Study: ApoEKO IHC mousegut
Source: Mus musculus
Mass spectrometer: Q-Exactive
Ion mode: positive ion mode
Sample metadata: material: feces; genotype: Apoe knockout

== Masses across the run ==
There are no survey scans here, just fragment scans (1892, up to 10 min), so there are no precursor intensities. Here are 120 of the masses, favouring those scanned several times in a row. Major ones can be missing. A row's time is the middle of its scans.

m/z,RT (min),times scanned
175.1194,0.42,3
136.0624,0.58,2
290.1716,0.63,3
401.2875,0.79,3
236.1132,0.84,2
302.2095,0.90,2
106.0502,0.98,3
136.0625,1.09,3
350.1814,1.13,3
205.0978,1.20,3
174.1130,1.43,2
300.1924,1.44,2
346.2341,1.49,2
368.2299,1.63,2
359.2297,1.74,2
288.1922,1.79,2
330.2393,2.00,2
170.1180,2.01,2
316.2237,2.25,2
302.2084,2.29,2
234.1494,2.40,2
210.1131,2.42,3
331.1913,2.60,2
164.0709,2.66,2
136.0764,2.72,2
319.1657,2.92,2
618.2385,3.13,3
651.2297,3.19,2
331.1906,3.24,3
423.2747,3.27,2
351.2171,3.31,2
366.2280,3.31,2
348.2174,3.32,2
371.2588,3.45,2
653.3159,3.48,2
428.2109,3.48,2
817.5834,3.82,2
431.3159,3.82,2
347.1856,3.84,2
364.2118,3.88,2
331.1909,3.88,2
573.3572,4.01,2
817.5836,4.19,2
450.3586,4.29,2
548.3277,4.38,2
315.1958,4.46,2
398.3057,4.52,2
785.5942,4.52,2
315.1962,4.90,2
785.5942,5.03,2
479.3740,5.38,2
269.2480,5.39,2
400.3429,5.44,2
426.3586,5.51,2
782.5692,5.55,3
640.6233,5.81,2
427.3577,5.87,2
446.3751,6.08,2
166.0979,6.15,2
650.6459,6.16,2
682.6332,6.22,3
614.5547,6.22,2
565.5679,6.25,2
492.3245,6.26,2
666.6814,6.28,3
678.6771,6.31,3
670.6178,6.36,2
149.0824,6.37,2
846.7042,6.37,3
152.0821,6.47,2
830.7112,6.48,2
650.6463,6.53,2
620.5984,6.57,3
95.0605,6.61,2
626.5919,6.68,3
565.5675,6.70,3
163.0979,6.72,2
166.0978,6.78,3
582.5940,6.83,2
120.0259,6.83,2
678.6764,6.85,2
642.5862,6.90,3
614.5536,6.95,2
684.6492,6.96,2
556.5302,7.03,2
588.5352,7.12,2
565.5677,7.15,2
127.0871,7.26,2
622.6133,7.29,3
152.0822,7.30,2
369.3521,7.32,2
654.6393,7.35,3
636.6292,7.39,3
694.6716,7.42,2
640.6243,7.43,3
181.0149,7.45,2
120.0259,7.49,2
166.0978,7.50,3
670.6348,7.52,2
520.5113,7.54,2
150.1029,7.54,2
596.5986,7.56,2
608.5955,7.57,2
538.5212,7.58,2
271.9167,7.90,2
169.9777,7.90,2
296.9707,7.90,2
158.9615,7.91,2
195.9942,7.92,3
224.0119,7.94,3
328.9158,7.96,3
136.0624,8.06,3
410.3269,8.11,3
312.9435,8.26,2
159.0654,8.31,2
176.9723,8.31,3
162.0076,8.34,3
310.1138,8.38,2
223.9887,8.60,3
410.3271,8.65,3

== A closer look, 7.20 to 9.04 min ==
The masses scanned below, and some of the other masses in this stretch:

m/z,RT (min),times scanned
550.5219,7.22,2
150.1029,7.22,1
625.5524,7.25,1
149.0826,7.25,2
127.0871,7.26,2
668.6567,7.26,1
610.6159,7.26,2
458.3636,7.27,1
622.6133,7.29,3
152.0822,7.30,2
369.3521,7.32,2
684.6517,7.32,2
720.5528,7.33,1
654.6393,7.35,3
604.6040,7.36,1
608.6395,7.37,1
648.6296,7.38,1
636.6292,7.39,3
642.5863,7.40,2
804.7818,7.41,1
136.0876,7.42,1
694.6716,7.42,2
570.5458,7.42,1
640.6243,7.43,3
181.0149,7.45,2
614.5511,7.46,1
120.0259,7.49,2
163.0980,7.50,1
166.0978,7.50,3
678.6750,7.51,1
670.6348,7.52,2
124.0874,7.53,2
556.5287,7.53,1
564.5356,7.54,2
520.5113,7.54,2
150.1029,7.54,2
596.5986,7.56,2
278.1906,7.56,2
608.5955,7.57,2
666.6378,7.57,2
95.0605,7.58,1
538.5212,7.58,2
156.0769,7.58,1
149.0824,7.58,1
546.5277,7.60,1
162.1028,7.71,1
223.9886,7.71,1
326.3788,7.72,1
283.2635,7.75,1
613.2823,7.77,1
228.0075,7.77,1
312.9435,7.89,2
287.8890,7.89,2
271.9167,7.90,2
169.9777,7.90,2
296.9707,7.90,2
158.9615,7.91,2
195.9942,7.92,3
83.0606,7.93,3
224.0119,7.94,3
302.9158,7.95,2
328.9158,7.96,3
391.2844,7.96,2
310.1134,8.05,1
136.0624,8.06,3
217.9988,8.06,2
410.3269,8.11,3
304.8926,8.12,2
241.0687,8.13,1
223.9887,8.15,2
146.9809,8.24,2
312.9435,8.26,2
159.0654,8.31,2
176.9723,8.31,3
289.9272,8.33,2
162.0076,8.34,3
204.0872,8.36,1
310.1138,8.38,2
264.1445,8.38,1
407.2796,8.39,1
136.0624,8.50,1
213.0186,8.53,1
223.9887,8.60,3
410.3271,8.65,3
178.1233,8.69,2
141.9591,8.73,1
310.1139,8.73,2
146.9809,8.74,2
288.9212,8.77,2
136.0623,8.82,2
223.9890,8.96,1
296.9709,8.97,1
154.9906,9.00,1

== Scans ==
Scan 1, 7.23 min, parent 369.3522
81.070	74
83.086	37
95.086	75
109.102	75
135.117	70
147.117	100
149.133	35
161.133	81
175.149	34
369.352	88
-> Composition C27H45+; not identified further. Estimated probability 1.00. Likely class: Steroids and steroid derivatives.

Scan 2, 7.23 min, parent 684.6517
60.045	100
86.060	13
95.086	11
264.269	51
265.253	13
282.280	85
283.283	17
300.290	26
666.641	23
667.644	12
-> Composition C42H86NO5+; not identified further. Estimated probability 1.00. Likely class: Sphingolipids.

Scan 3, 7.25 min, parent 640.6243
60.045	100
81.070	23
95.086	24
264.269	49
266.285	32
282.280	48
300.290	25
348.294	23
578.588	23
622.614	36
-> Ion C40H82NO4+, likely [M+H]+ of C40H81NO4; structure open. Estimated probability 0.99. Likely class: Sphingolipids.

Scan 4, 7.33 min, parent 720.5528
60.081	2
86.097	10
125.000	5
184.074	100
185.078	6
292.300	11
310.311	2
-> Fragments: 292.300 C20H38N+, 184.074 C5H15NO4P+, 125.000 C2H6O4P+, 86.097 C5H12N+. Fragments are those of a phosphatidylcholine. Mass fits PC 31:0, C39H78NO8P, as [M+H]+.

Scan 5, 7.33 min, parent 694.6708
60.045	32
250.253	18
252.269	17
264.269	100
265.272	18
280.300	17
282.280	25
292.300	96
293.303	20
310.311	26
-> Ion C44H88NO4+, likely [M+H]+ of C44H87NO4; structure open. Estimated probability 0.93. Likely class: Sphingolipids.

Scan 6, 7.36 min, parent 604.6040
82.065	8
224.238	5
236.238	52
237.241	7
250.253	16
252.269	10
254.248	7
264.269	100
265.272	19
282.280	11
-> Comes out with scan 3, and the two masses fit one molecule, C40H81NO4, as [M+H]+ there and [M+H-2H2O]+ here. Without that clue: Assigned product ions: 282.280 C18H36NO+, 264.269 C18H34N+, 252.269 C17H34N+, 250.253 C17H32N+, 236.238 C16H30N+, 82.065 C5H8N+. [M+H-H2O]+ of Cer 40:1;O2, C40H79NO3 (rule-based lipid annotation).

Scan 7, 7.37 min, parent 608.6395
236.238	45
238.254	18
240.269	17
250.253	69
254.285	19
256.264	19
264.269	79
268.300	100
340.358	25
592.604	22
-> Unassigned.

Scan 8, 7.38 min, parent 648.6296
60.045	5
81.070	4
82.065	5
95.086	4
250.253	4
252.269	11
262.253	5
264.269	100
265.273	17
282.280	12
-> Peaks explained: 282.280 C18H36NO+, 264.269 C18H34N+. Fragments are those of a ceramide. Mass fits Cer 18:1;O2/24:1, C42H81NO3, as [M+H]+.

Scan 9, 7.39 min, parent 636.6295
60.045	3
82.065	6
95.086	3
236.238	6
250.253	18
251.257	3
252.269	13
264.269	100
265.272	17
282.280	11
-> Level 3: Cer 18:1;O2/23:0 | C41H81NO3 | [M+H]+.

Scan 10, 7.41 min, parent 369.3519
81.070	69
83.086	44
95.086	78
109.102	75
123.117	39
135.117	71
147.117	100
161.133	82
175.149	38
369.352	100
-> Composition C27H45+; not identified further. Estimated probability 1.00. Likely class: Steroids and steroid derivatives.

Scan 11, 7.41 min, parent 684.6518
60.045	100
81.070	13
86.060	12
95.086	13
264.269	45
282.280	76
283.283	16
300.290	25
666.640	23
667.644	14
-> Ion C42H86NO5+, likely [M+H]+ of C42H85NO5; structure open. Estimated probability 0.99.

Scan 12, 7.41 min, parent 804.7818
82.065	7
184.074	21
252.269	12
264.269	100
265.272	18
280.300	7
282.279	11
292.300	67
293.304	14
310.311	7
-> Ion C52H102NO4+, likely [M+H]+ of C52H101NO4; structure open. Estimated probability 0.76.

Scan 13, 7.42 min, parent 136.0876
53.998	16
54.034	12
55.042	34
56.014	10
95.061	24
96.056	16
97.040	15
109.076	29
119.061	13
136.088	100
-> Peaks explained: 119.061 C7H7N2+, 109.076 C6H9N2+, 96.056 C4H6N3+, 95.061 C5H7N2+. Composition C7H10N3+; not identified further. Estimated probability 0.94.

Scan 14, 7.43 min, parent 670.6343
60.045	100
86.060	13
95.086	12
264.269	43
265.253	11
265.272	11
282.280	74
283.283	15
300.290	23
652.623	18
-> Composition C41H84NO5+; not identified further. Estimated probability 0.99. Likely class: Sphingolipids.

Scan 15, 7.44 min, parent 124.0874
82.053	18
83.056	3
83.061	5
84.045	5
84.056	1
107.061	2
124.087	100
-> Fragment formulas: 107.061 C6H7N2+, 84.056 C3H6N3+, 83.061 C4H7N2+. Composition C6H10N3+; not identified further. Estimated probability 0.99.

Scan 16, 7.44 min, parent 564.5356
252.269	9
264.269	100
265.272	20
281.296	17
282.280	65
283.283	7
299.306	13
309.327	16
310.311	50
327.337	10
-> Fragments are those of a ceramide. Mass fits Cer 18:1;O2/18:1, C36H69NO3, as [M+H]+.

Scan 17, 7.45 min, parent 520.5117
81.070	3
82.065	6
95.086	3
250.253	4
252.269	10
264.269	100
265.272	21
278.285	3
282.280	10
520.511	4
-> Peaks explained: 282.280 C18H36NO+, 264.269 C18H34N+, 252.269 C17H34N+. [M+H-H2O]+ of Cer 18:1;O2/16:0, C34H67NO3 (rule-based lipid annotation).

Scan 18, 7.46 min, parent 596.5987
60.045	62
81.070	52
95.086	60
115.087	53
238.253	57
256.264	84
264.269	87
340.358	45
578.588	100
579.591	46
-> Ion C38H78NO3+, likely [M+H]+ of C38H77NO3; structure open. Estimated probability 0.97. Likely class: Sphingolipids.

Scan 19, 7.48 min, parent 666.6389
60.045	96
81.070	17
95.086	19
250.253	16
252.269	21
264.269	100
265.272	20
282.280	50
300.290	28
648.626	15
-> Assigned ions: 300.290 C18H38NO2+, 282.280 C18H36NO+, 264.269 C18H34N+, 60.045 C2H6NO+. Composition C42H84NO4+; not identified further. Estimated probability 1.00.

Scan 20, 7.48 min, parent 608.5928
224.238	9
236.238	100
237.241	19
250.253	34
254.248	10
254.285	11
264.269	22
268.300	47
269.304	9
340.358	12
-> Unassigned.

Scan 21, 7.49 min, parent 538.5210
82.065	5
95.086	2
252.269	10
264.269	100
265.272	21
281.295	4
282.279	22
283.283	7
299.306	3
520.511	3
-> Elutes with scan 17, and the two masses fit one molecule, C34H67NO3, as [M+H-H2O]+ there and [M+H]+ here. Fragments are those of a ceramide. Mass fits Cer 18:1;O2/16:0, C34H67NO3, as [M+H]+.

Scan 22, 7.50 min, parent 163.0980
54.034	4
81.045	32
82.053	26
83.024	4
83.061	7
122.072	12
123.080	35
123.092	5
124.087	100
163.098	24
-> Composition C8H11N4+; not identified further. Estimated probability 0.94.

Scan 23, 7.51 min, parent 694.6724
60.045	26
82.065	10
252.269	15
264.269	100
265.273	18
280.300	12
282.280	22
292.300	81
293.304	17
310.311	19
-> Fragment formulas: 292.300 C20H38N+, 264.269 C18H34N+, 60.045 C2H6NO+. Ion C44H88NO4+, likely [M+H]+ of C44H87NO4; structure open. Estimated probability 0.93. Likely class: Sphingolipids.

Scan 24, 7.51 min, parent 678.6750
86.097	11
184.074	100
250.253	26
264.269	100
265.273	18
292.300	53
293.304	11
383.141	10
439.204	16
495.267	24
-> Peaks explained: 292.300 C20H38N+, 264.269 C18H34N+, 250.253 C17H32N+. Level 3: Cer 44:1;O2 | C44H87NO3 | [M+H]+.

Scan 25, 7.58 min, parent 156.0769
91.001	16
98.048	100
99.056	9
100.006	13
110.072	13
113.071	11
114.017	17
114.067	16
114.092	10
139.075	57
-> Assigned ions: 114.067 C4H8N3O+, 110.072 C5H8N3+. Composition C6H10N3O2+; not identified further. Estimated probability 0.99.

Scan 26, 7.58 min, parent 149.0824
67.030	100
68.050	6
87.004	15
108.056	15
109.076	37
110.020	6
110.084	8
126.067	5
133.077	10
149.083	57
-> Composition C7H9N4+; not identified further. Estimated probability 0.99.
Structure candidates for C7H8N4 [M+H]+, most likely first: 8% (2,6-dimethylpyrimidin-4-yl)cyanamide, Cc1cc(NC#N)nc(C)n1; 3% Cc1nc(C)nc(CC#N)n1 (in silico); 89% not listed

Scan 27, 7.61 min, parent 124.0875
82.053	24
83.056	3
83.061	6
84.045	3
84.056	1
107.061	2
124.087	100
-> Composition C6H10N3+; not identified further. Estimated probability 0.99.

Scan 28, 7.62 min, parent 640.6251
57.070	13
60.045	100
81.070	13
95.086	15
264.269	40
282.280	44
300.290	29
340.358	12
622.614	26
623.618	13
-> Ion C40H82NO4+, likely [M+H]+ of C40H81NO4; structure open. Estimated probability 0.99.

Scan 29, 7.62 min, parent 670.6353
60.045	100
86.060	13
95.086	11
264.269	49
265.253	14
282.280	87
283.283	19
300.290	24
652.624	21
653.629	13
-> Composition C41H84NO5+; not identified further. Estimated probability 0.99. Likely class: Sphingolipids.

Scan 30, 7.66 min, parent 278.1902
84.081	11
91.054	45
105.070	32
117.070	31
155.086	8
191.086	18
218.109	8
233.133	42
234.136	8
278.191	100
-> Fragment formulas: 233.133 C18H17+, 117.070 C9H9+, 105.070 C8H9+, 91.054 C7H7+. Composition C20H24N+; not identified further. Estimated probability 1.00.

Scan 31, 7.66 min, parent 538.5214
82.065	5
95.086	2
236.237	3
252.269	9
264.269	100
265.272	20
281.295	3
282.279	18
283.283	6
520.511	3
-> This mass peaks at the same time as that of scan 17, and together they fit one molecule, C34H67NO3, as [M+H-H2O]+ there and [M+H]+ here. Fragments are those of a ceramide. Mass fits Cer 18:1;O2/16:0, C34H67NO3, as [M+H]+.

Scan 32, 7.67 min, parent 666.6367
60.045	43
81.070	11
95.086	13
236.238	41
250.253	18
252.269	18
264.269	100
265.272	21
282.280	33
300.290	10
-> Peaks explained: 264.269 C18H34N+, 60.045 C2H6NO+. Ion C42H84NO4+, likely [M+H]+ of C42H83NO4; structure open. Estimated probability 0.99.

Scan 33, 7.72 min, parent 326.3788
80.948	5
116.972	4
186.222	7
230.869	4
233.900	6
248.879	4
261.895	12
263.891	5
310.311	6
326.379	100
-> No confident match or formula.

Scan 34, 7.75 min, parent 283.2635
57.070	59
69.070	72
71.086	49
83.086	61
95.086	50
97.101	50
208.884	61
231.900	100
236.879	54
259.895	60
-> Composition C18H35O2+; not identified further. Estimated probability 1.00. Likely class: Fatty Acyls.

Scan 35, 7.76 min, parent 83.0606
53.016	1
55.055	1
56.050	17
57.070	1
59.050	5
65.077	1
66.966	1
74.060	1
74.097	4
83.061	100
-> Ion C4H7N2+, likely [M+H]+ of C4H6N2; structure open. Estimated probability 0.98. Likely class: Azoles.
Structure candidates for C4H6N2 [M+H]+, most likely first: 37% Fomepizole, Cc1cn[nH]c1; 6% 4-methylimidazole, Cc1cnc[nH]1; 57% not listed

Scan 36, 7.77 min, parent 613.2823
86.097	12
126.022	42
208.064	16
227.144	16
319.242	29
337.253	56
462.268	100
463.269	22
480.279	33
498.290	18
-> Assigned product ions: 227.144 C16H19O+, 126.022 C2H8NO3S+. Composition C26H49N2O10S2+; not identified further. Estimated probability 0.99. Likely class: Steroids and steroid derivatives.

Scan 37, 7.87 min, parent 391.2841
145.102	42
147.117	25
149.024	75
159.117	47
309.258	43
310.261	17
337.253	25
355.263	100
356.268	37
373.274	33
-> Ion C24H39O4+, likely [M+H]+ of C24H38O4; structure open. Estimated probability 0.77. Likely class: Steroids and steroid derivatives.
Structure candidates for C24H38O4 [M+H]+, most likely first: 9% CC(CCC(=O)O)C1CCC2C3CC(=O)C4CC(O)CCC4(C)C3CCC12C; 5% 3beta,7beta-Dihydroxychol-5-en-24-oic Acid, CC(CCC(=O)O)C1CCC2C3C(O)C=C4CC(O)CCC4(C)C3CCC12C; 86% not listed

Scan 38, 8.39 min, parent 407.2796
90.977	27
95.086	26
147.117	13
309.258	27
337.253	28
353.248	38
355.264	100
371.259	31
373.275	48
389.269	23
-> Neutral losses: H2O to 389.269, 2 H2O to 371.259, 3 H2O to 353.248. Composition C24H39O5+; not identified further.

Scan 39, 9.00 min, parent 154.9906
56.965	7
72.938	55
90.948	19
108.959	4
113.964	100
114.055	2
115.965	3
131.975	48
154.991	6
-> Likely inorganic or metal-containing ion. Estimated probability 0.80.

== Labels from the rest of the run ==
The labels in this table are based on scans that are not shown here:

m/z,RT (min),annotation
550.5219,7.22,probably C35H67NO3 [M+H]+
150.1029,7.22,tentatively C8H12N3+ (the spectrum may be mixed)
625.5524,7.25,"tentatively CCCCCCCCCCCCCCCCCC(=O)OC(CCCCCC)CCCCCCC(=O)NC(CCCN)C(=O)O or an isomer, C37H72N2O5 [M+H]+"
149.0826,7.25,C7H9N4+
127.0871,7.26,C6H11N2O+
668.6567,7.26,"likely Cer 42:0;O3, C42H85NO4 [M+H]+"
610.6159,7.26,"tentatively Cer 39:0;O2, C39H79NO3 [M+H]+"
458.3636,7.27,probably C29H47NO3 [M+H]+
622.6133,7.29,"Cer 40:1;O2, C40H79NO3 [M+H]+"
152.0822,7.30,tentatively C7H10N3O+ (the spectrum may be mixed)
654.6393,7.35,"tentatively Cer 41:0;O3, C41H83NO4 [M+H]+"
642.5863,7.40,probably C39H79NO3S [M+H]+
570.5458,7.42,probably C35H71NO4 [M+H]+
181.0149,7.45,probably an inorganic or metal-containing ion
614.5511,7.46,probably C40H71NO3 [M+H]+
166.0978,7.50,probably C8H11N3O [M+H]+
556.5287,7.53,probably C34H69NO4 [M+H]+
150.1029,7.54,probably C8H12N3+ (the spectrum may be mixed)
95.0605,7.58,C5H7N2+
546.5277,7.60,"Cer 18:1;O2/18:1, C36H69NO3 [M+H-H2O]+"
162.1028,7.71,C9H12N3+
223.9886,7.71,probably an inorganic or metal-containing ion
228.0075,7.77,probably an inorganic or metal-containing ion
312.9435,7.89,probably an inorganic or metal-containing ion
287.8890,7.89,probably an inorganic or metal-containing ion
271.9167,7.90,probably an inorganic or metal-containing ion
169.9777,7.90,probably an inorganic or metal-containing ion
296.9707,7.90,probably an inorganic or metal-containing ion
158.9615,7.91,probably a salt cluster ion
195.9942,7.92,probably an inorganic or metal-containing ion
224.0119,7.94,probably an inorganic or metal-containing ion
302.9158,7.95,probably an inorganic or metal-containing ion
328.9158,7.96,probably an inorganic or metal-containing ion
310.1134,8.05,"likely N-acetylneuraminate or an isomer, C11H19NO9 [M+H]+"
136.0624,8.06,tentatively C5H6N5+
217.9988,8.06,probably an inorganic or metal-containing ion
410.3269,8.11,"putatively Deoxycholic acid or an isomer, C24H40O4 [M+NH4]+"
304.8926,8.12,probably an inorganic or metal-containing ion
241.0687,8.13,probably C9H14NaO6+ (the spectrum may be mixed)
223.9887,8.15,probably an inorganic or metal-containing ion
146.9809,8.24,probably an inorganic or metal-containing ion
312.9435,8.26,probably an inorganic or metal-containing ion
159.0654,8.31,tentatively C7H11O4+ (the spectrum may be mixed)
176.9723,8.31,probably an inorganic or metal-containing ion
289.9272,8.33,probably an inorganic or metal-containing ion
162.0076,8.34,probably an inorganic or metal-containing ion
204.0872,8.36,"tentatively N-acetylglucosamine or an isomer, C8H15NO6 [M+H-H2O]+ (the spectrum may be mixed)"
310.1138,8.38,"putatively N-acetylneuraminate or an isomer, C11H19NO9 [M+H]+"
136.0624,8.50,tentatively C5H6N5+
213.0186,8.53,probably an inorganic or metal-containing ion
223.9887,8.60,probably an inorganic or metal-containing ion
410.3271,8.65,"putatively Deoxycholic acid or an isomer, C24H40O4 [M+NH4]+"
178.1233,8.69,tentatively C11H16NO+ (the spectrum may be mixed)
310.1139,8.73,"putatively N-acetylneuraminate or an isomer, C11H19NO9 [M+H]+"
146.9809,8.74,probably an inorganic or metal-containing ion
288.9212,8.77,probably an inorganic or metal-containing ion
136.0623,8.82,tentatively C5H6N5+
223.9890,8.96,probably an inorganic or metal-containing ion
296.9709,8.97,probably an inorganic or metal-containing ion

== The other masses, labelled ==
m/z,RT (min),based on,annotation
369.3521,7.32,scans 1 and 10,C27H45+
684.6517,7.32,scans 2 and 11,probably C42H85NO5 [M+H]+
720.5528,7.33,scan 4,"PC 31:0, C39H78NO8P [M+H]+"
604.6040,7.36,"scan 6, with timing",probably [M+H-H2O]+ of the molecule that gives 622.6133 (Cer 40:1;O2)
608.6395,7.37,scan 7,not assigned
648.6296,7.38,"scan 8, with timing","Cer 18:1;O2/24:1, C42H81NO3 [M+H]+, though it may just be [M+H-2H2O]+ of the molecule that gives 684.6517 (C42H85NO5)"
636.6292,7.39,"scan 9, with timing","Cer 18:1;O2/23:0, C41H81NO3 [M+H]+, though it may just be [M+H-H2O]+ of the molecule that gives 654.6393 (tentatively Cer 41:0;O3)"
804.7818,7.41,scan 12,probably C52H101NO4 [M+H]+
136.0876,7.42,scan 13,C7H10N3+
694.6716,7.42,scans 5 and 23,probably C44H87NO4 [M+H]+
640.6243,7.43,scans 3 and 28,probably C40H81NO4 [M+H]+
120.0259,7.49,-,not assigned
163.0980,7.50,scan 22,C8H11N4+
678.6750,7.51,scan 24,"Cer 44:1;O2, C44H87NO3 [M+H]+"
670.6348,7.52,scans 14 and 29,C41H84NO5+
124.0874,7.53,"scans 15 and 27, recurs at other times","C6H10N3+ (perhaps background, or a peak's tail)"
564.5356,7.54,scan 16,"Cer 18:1;O2/18:1, C36H69NO3 [M+H]+"
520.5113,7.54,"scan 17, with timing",probably [M+H-H2O]+ of the molecule that gives 538.5212 (Cer 18:1;O2/16:0)
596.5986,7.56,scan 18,probably C38H77NO3 [M+H]+
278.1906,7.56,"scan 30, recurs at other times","C20H24N+ (perhaps background, or a peak's tail)"
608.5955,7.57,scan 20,not assigned
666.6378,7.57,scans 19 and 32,probably C42H83NO4 [M+H]+
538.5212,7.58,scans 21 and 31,"Cer 18:1;O2/16:0, C34H67NO3 [M+H]+"
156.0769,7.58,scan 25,C6H10N3O2+
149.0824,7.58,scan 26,C7H9N4+
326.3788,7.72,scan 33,not assigned
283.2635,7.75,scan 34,C18H35O2+
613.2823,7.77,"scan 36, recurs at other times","C26H49N2O10S2+ (perhaps background, or a peak's tail)"
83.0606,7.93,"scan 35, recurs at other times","probably C4H6N2 [M+H]+ (perhaps background, or a peak's tail)"
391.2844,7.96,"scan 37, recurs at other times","probably C24H38O4 [M+H]+ (perhaps background, or a peak's tail)"
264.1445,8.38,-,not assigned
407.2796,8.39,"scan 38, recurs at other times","probably C24H39O5+ (perhaps background, or a peak's tail)"
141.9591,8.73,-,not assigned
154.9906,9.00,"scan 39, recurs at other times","probably an inorganic or metal-containing ion (perhaps background, or a peak's tail)"

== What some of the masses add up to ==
- At 7.29 min, 2 masses probably come from one molecule, Cer 40:1;O2 (C40H79NO3): 622.6133 [M+H]+ and 604.6040 [M+H-H2O]+.
- At 7.58 min, 2 masses probably come from one molecule, Cer 18:1;O2/16:0 (C34H67NO3): 538.5212 [M+H]+ and 520.5113 [M+H-H2O]+.